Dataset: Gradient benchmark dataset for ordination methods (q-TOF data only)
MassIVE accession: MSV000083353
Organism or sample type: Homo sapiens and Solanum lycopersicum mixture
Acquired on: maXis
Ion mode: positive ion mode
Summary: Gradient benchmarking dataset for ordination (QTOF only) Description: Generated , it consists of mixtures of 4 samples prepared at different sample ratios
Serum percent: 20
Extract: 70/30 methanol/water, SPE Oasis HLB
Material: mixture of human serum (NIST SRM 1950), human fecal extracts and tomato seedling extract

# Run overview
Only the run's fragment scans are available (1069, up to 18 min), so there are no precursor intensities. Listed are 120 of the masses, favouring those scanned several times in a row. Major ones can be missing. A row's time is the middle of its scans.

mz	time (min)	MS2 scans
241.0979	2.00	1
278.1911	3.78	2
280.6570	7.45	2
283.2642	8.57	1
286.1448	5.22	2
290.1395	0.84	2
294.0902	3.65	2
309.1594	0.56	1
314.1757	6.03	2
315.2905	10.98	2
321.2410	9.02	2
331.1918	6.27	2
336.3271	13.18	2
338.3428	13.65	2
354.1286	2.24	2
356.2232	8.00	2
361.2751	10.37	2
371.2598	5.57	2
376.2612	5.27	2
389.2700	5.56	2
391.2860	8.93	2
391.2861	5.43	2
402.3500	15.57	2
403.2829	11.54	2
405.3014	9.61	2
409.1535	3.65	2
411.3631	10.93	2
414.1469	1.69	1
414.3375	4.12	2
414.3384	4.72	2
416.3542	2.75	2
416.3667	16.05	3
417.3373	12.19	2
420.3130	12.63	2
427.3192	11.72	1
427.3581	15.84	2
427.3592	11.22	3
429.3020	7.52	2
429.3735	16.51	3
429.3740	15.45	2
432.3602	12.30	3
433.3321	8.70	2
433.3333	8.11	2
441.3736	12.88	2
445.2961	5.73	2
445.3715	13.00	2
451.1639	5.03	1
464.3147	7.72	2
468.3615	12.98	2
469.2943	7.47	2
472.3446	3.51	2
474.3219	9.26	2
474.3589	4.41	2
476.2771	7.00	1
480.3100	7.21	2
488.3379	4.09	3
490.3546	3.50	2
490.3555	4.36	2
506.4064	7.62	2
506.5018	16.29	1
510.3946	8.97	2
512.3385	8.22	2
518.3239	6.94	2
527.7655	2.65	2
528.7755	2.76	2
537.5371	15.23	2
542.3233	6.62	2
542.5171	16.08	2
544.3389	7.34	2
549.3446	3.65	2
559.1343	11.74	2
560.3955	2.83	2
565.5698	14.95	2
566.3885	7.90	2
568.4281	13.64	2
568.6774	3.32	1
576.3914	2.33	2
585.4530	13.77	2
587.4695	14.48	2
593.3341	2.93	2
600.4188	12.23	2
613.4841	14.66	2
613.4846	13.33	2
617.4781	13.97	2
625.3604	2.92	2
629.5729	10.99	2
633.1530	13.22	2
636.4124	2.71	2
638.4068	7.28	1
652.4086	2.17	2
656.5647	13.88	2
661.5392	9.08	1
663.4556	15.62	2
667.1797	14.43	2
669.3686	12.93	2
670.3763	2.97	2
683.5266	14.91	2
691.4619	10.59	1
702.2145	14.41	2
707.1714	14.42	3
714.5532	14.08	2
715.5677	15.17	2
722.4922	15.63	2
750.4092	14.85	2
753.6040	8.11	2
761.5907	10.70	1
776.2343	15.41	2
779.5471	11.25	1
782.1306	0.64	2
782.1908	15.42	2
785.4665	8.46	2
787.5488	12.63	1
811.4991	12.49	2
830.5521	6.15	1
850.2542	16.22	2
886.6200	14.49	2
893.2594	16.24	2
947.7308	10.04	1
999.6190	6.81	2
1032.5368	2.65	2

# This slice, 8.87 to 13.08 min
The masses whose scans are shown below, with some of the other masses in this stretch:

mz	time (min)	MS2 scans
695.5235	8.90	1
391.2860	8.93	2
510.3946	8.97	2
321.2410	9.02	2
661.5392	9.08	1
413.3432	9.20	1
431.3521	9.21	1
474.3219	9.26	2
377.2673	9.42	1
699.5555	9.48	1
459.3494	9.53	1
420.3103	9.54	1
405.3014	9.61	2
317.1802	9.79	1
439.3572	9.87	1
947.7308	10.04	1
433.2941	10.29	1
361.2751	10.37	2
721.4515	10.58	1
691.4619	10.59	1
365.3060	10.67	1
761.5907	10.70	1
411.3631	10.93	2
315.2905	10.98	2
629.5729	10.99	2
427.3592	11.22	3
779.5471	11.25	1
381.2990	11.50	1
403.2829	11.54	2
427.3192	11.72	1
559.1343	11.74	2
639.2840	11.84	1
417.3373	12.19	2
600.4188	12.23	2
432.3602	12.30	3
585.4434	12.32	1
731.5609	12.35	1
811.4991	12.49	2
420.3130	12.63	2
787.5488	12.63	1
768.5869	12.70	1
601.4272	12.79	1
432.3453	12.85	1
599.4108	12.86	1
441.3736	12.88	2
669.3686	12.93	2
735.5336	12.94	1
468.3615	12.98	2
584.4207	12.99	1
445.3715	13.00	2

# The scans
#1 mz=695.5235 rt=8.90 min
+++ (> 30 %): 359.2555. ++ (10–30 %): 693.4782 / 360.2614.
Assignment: Tentative composition C42H72NaO6+.
Peak assignments: 359.2555: C21H36NaO3+

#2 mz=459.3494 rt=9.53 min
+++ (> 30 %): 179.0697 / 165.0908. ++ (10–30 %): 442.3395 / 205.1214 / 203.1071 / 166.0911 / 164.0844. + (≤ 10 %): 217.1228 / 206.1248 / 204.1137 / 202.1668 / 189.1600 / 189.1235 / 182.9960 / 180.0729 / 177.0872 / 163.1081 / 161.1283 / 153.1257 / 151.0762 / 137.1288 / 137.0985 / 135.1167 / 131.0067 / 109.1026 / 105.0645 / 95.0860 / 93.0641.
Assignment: Tentative composition C29H47O4+. Likely class: Prenol lipids.
Peak assignments: 95.0860: C7H11+; 135.1167: C10H15+; 151.0762: C9H11O2+; 165.0908: C10H13O2+; 179.0697: C10H11O3+; 203.1071: C13H15O2+; 217.1228: C14H17O2+

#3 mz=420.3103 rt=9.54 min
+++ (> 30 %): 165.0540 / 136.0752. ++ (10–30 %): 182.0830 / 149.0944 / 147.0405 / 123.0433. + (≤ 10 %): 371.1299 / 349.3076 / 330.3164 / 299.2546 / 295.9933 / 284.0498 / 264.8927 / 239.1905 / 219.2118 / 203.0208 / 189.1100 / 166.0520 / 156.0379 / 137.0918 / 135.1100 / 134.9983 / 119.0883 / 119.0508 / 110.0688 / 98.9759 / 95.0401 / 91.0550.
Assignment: Likely Tyr-C16:0, CCCCCCCCCCCCCCCC(=O)NC(Cc1ccc(O)cc1)C(=O)O or a close isomer (C25H41NO4, [M+H]+). A better scan would help confirm this.
Candidates for C25H41NO4 [M+H]+, with the chance of each: 37% Tyr-C16:0, CCCCCCCCCCCCCCCC(=O)NC(Cc1ccc(O)cc1)C(=O)O; 63% something else
Peak assignments: 91.0550: C7H7+; 123.0433: C7H7O2+; 136.0752: C8H10NO+; 165.0540: C9H9O3+; 219.2118: C16H27+; 330.3164: C23H40N+ (loss of C2H2O4)

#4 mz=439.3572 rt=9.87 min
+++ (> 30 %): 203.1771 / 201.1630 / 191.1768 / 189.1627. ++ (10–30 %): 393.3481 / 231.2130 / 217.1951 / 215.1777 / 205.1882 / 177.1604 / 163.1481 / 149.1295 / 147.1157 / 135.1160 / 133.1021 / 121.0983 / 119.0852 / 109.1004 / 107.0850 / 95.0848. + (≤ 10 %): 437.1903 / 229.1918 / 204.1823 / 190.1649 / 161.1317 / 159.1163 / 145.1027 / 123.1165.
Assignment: The ion is C30H47O2+. A better scan would help confirm this.

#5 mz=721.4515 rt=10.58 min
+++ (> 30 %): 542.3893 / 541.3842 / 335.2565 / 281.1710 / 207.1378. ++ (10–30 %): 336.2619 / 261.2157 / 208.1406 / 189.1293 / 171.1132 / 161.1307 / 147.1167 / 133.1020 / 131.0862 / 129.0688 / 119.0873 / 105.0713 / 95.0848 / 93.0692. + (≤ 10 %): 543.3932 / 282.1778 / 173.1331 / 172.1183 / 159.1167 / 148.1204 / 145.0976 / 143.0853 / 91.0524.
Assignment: Mass differences fit C6H12O6 to 541.3842. Small ions: 173.1331 C13H17+, 171.1132 C8H15N2O2+, 159.1167 C12H15+, 147.1167 C11H15+, 145.0976 C6H13N2O2+, 143.0853 C11H11+, 133.1020 C10H13+, 131.0862 C10H11+, 95.0848 C7H11+, 93.0692 C7H9+. No formula scored well. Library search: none.

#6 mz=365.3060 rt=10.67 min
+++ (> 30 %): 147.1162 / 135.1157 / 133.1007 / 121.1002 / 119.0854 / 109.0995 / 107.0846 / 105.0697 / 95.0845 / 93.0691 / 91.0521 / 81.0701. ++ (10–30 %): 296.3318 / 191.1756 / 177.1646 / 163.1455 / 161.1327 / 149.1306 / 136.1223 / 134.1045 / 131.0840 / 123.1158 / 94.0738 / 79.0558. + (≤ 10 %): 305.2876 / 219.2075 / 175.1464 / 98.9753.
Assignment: Tentative composition C23H41O3+. Another ion of the same compound would help confirm this.

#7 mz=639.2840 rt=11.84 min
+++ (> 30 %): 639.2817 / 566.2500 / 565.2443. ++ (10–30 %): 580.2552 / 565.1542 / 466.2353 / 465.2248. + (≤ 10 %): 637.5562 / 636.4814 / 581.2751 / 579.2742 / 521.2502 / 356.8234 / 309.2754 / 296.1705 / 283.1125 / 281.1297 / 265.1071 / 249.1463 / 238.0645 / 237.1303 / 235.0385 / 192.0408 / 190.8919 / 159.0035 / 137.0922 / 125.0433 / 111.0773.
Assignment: Tentative composition C36H39N4O7+.
Peak assignments: 137.0922: C4H13N2O3+; 159.0035: C4H3N2O5+; 192.0408: C8H6N3O3+; 265.1071: C14H17O5+; 281.1297: C17H17N2O2+; 283.1125: C21H15O+; 296.1705: C12H26NO7+; 465.2248: C26H31N3O5+•; 466.2353: C26H32N3O5+; 565.2443: C33H33N4O5+ (loss of C3H6O2); 580.2552: C35H36N2O6+•; 581.2751: C34H37N4O5+ (loss of C2H2O2); 639.2817: C36H39N4O7+ precursor

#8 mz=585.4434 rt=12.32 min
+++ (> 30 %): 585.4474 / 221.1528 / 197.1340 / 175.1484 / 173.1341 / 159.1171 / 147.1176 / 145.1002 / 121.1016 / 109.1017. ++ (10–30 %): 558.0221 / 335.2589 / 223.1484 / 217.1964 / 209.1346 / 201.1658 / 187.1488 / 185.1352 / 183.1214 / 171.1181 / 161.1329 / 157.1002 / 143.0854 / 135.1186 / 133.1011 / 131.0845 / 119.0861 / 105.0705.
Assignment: Small ions: 161.1329 C12H17+, 159.1171 C12H15+, 147.1176 C11H15+, 143.0854 C11H11+, 133.1011 C10H13+, 121.1016 C9H13+, 119.0861 C9H11+, 109.1017 C8H13+, 105.0705 C8H9+. No formula scored well. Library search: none.

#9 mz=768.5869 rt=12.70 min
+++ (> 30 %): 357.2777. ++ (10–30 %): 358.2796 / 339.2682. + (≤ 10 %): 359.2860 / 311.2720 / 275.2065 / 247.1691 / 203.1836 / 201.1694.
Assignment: [M+H]+ of C48H78O7; a weak lead is CC(CCC(=O)OC1CCC2(C)C(CCC3C2CC(O)C2(C)C(C(C)CCC(=O)O)CCC32)C1)C1CCC2C3CCC4CC(O)CCC4(C)C3CC(O)C12C or something close to it. Likely class: Steroids and steroid derivatives. What was isolated is the M+1 isotope of that ion.

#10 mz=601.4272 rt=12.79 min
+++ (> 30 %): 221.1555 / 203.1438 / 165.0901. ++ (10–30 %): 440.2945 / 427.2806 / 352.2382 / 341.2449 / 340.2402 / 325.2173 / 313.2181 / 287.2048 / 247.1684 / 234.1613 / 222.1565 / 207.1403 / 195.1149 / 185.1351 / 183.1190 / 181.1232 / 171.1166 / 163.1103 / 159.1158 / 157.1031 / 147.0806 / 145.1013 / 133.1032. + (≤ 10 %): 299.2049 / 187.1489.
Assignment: Tentative composition C40H57O4+.

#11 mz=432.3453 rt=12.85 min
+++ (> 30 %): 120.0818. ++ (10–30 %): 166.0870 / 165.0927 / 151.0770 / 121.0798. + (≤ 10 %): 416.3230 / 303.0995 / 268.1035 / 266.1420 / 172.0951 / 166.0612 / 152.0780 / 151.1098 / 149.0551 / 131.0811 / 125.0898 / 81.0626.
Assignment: Small ions: 166.0870 C9H12NO2+. No formula scored well. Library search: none.

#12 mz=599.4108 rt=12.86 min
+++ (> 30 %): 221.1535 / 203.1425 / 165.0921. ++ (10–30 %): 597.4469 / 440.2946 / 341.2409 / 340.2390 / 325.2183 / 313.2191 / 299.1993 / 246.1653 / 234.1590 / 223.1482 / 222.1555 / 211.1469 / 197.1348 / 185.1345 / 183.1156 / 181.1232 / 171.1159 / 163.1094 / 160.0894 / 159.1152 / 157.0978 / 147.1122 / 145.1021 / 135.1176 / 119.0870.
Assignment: Tentative composition C40H55O4+.
Peak assignments: 135.1176: C10H15+; 145.1021: C11H13+; 160.0894: C11H12O+•; 165.0921: C10H13O2+; 181.1232: C11H17O2+; 203.1425: C14H19O+; 221.1535: C14H21O2+; 223.1482: C17H19+; 299.1993: C20H27O2+; 325.2183: C22H29O2+; 340.2390: C23H32O2+•; 440.2946: C28H40O4+•

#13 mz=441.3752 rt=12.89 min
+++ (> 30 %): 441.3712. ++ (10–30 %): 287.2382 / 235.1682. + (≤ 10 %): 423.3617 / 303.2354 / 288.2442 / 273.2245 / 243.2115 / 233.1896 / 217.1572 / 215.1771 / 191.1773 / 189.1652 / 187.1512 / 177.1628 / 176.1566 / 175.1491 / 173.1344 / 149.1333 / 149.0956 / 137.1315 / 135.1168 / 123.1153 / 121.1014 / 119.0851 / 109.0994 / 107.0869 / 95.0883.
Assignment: The ion is C30H49O2+. A better scan would help confirm this.

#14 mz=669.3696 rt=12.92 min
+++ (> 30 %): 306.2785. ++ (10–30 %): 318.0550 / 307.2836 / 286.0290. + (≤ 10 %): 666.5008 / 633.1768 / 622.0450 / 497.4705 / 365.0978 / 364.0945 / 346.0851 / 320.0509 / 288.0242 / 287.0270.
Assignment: Tentative composition C38H54ClN2O6+.
Candidates for C38H53ClN2O6 [M+H]+, with the chance of each: 18% CCCCCC=CCC=CCCCCCCCC(=O)NCCOCc1nc(C)c(C(=O)OC)c(-c2ccccc2Cl)c1C(=O)OCC (in silico); 82% something else
Peak assignments: 306.2785: C20H36NO+; 364.0945: C18H19ClNO5+

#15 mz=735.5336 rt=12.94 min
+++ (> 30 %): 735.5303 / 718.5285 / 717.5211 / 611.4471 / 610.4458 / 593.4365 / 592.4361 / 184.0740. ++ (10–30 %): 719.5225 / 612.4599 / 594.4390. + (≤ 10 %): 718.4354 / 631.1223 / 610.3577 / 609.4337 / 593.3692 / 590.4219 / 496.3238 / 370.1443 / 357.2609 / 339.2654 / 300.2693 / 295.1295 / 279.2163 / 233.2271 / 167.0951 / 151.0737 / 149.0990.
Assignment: Mass differences fit H2O to 717.5211. Formula candidates: C45H71N2O6+ 0.70. Top candidate: [M+H]+ of C45H70N2O6. Assuming C45H71N2O6+: peaks explained: 717.5211 C45H69N2O5+, 612.4599 C38H62NO5+, 611.4471 C42H59O3+, 610.4458 C38H60NO5+, 609.4337 C42H57O3+, 592.4361 C38H58NO4+, 590.4219 C38H56NO4+, 370.1443 C24H20NO3+, 339.2654 C19H35N2O3+, 300.2693 C21H34N+, 295.1295 C14H19N2O5+, 279.2163 C14H31O5+, 233.2271 C17H29+. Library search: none.

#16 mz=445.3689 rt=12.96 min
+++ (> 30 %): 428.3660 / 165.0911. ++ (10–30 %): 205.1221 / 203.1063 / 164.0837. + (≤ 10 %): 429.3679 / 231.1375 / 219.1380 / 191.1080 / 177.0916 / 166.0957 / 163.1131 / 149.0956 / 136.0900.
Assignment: C29H49O3+; most likely C29H48O3 as [M+H]+. No structure assigned. Likely class: Prenol lipids.
Candidates for C29H48O3 [M+H]+, with the chance of each: 17% Cc1c(C)c2c(c(C)c1O)CC(=O)C(C)(CCCC(C)CCCC(C)CCCC(C)C)O2; 6% Cc1c(C)c2c(c(C)c1O)CCC(C)(CCCC(C)CCCC(C)CCCC1(C)CO1)O2 (in silico); 77% something else
Peak assignments: 149.0956: C10H13O+; 164.0837: C10H12O2+•; 165.0911: C10H13O2+; 177.0916: C11H13O2+; 203.1063: C13H15O2+; 205.1221: C13H17O2+; 219.1380: C14H19O2+; 231.1375: C15H19O2+; 428.3660: C29H48O2+•

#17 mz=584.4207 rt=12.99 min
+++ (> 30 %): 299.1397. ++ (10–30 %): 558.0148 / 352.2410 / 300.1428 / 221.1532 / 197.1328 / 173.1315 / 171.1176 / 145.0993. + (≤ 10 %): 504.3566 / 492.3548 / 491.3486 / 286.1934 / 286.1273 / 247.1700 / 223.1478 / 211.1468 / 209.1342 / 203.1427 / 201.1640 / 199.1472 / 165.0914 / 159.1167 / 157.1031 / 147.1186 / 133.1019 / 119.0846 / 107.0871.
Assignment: Tentative composition C32H58NO8+. A better scan would help confirm this. Much of the strong signal is not assigned to this ion.

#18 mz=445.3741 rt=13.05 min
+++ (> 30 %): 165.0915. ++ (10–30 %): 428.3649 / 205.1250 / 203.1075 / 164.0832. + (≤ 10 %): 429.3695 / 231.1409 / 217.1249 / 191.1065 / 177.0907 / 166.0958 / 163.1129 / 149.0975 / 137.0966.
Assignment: Small ions: 137.0966 C9H13O+. Formula candidates: C26H53O3S+ 0.15. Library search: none.

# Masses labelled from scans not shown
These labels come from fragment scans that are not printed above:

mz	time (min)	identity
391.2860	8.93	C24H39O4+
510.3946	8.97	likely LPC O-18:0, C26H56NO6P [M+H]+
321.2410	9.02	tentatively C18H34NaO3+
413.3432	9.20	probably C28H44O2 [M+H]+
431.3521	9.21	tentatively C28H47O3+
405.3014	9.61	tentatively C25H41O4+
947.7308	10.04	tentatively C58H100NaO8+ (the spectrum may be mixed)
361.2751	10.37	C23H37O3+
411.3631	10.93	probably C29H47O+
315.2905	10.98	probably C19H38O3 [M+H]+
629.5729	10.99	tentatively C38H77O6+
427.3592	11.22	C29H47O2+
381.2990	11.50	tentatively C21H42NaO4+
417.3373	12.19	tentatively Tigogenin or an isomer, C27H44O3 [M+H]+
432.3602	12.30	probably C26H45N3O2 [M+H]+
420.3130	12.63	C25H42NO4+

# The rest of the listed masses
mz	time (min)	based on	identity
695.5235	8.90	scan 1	tentatively C42H72NaO6+
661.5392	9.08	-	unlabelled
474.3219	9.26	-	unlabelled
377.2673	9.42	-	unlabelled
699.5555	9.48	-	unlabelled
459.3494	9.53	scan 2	tentatively C29H47O4+
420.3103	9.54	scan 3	likely Tyr-C16:0 or an isomer, C25H41NO4 [M+H]+
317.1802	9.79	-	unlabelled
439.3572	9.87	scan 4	probably C30H47O2+
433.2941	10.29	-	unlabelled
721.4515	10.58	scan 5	unlabelled
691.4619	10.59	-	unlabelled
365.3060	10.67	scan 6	tentatively C23H41O3+
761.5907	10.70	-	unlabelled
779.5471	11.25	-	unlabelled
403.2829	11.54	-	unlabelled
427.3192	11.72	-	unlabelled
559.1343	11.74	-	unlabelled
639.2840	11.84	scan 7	tentatively C36H39N4O7+
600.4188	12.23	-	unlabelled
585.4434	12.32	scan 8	unlabelled
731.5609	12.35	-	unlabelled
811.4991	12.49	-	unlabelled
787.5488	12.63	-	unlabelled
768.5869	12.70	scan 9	perhaps an isotope peak of C48H79O7+
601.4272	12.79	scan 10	tentatively C40H57O4+
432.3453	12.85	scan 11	unlabelled
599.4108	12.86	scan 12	tentatively C40H55O4+
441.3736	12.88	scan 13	probably C30H49O2+
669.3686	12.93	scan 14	tentatively C38H54ClN2O6+
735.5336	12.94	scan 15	unlabelled
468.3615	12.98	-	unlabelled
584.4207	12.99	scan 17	tentatively C32H58NO8+ (the spectrum may be mixed)
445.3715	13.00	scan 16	probably C29H48O3 [M+H]+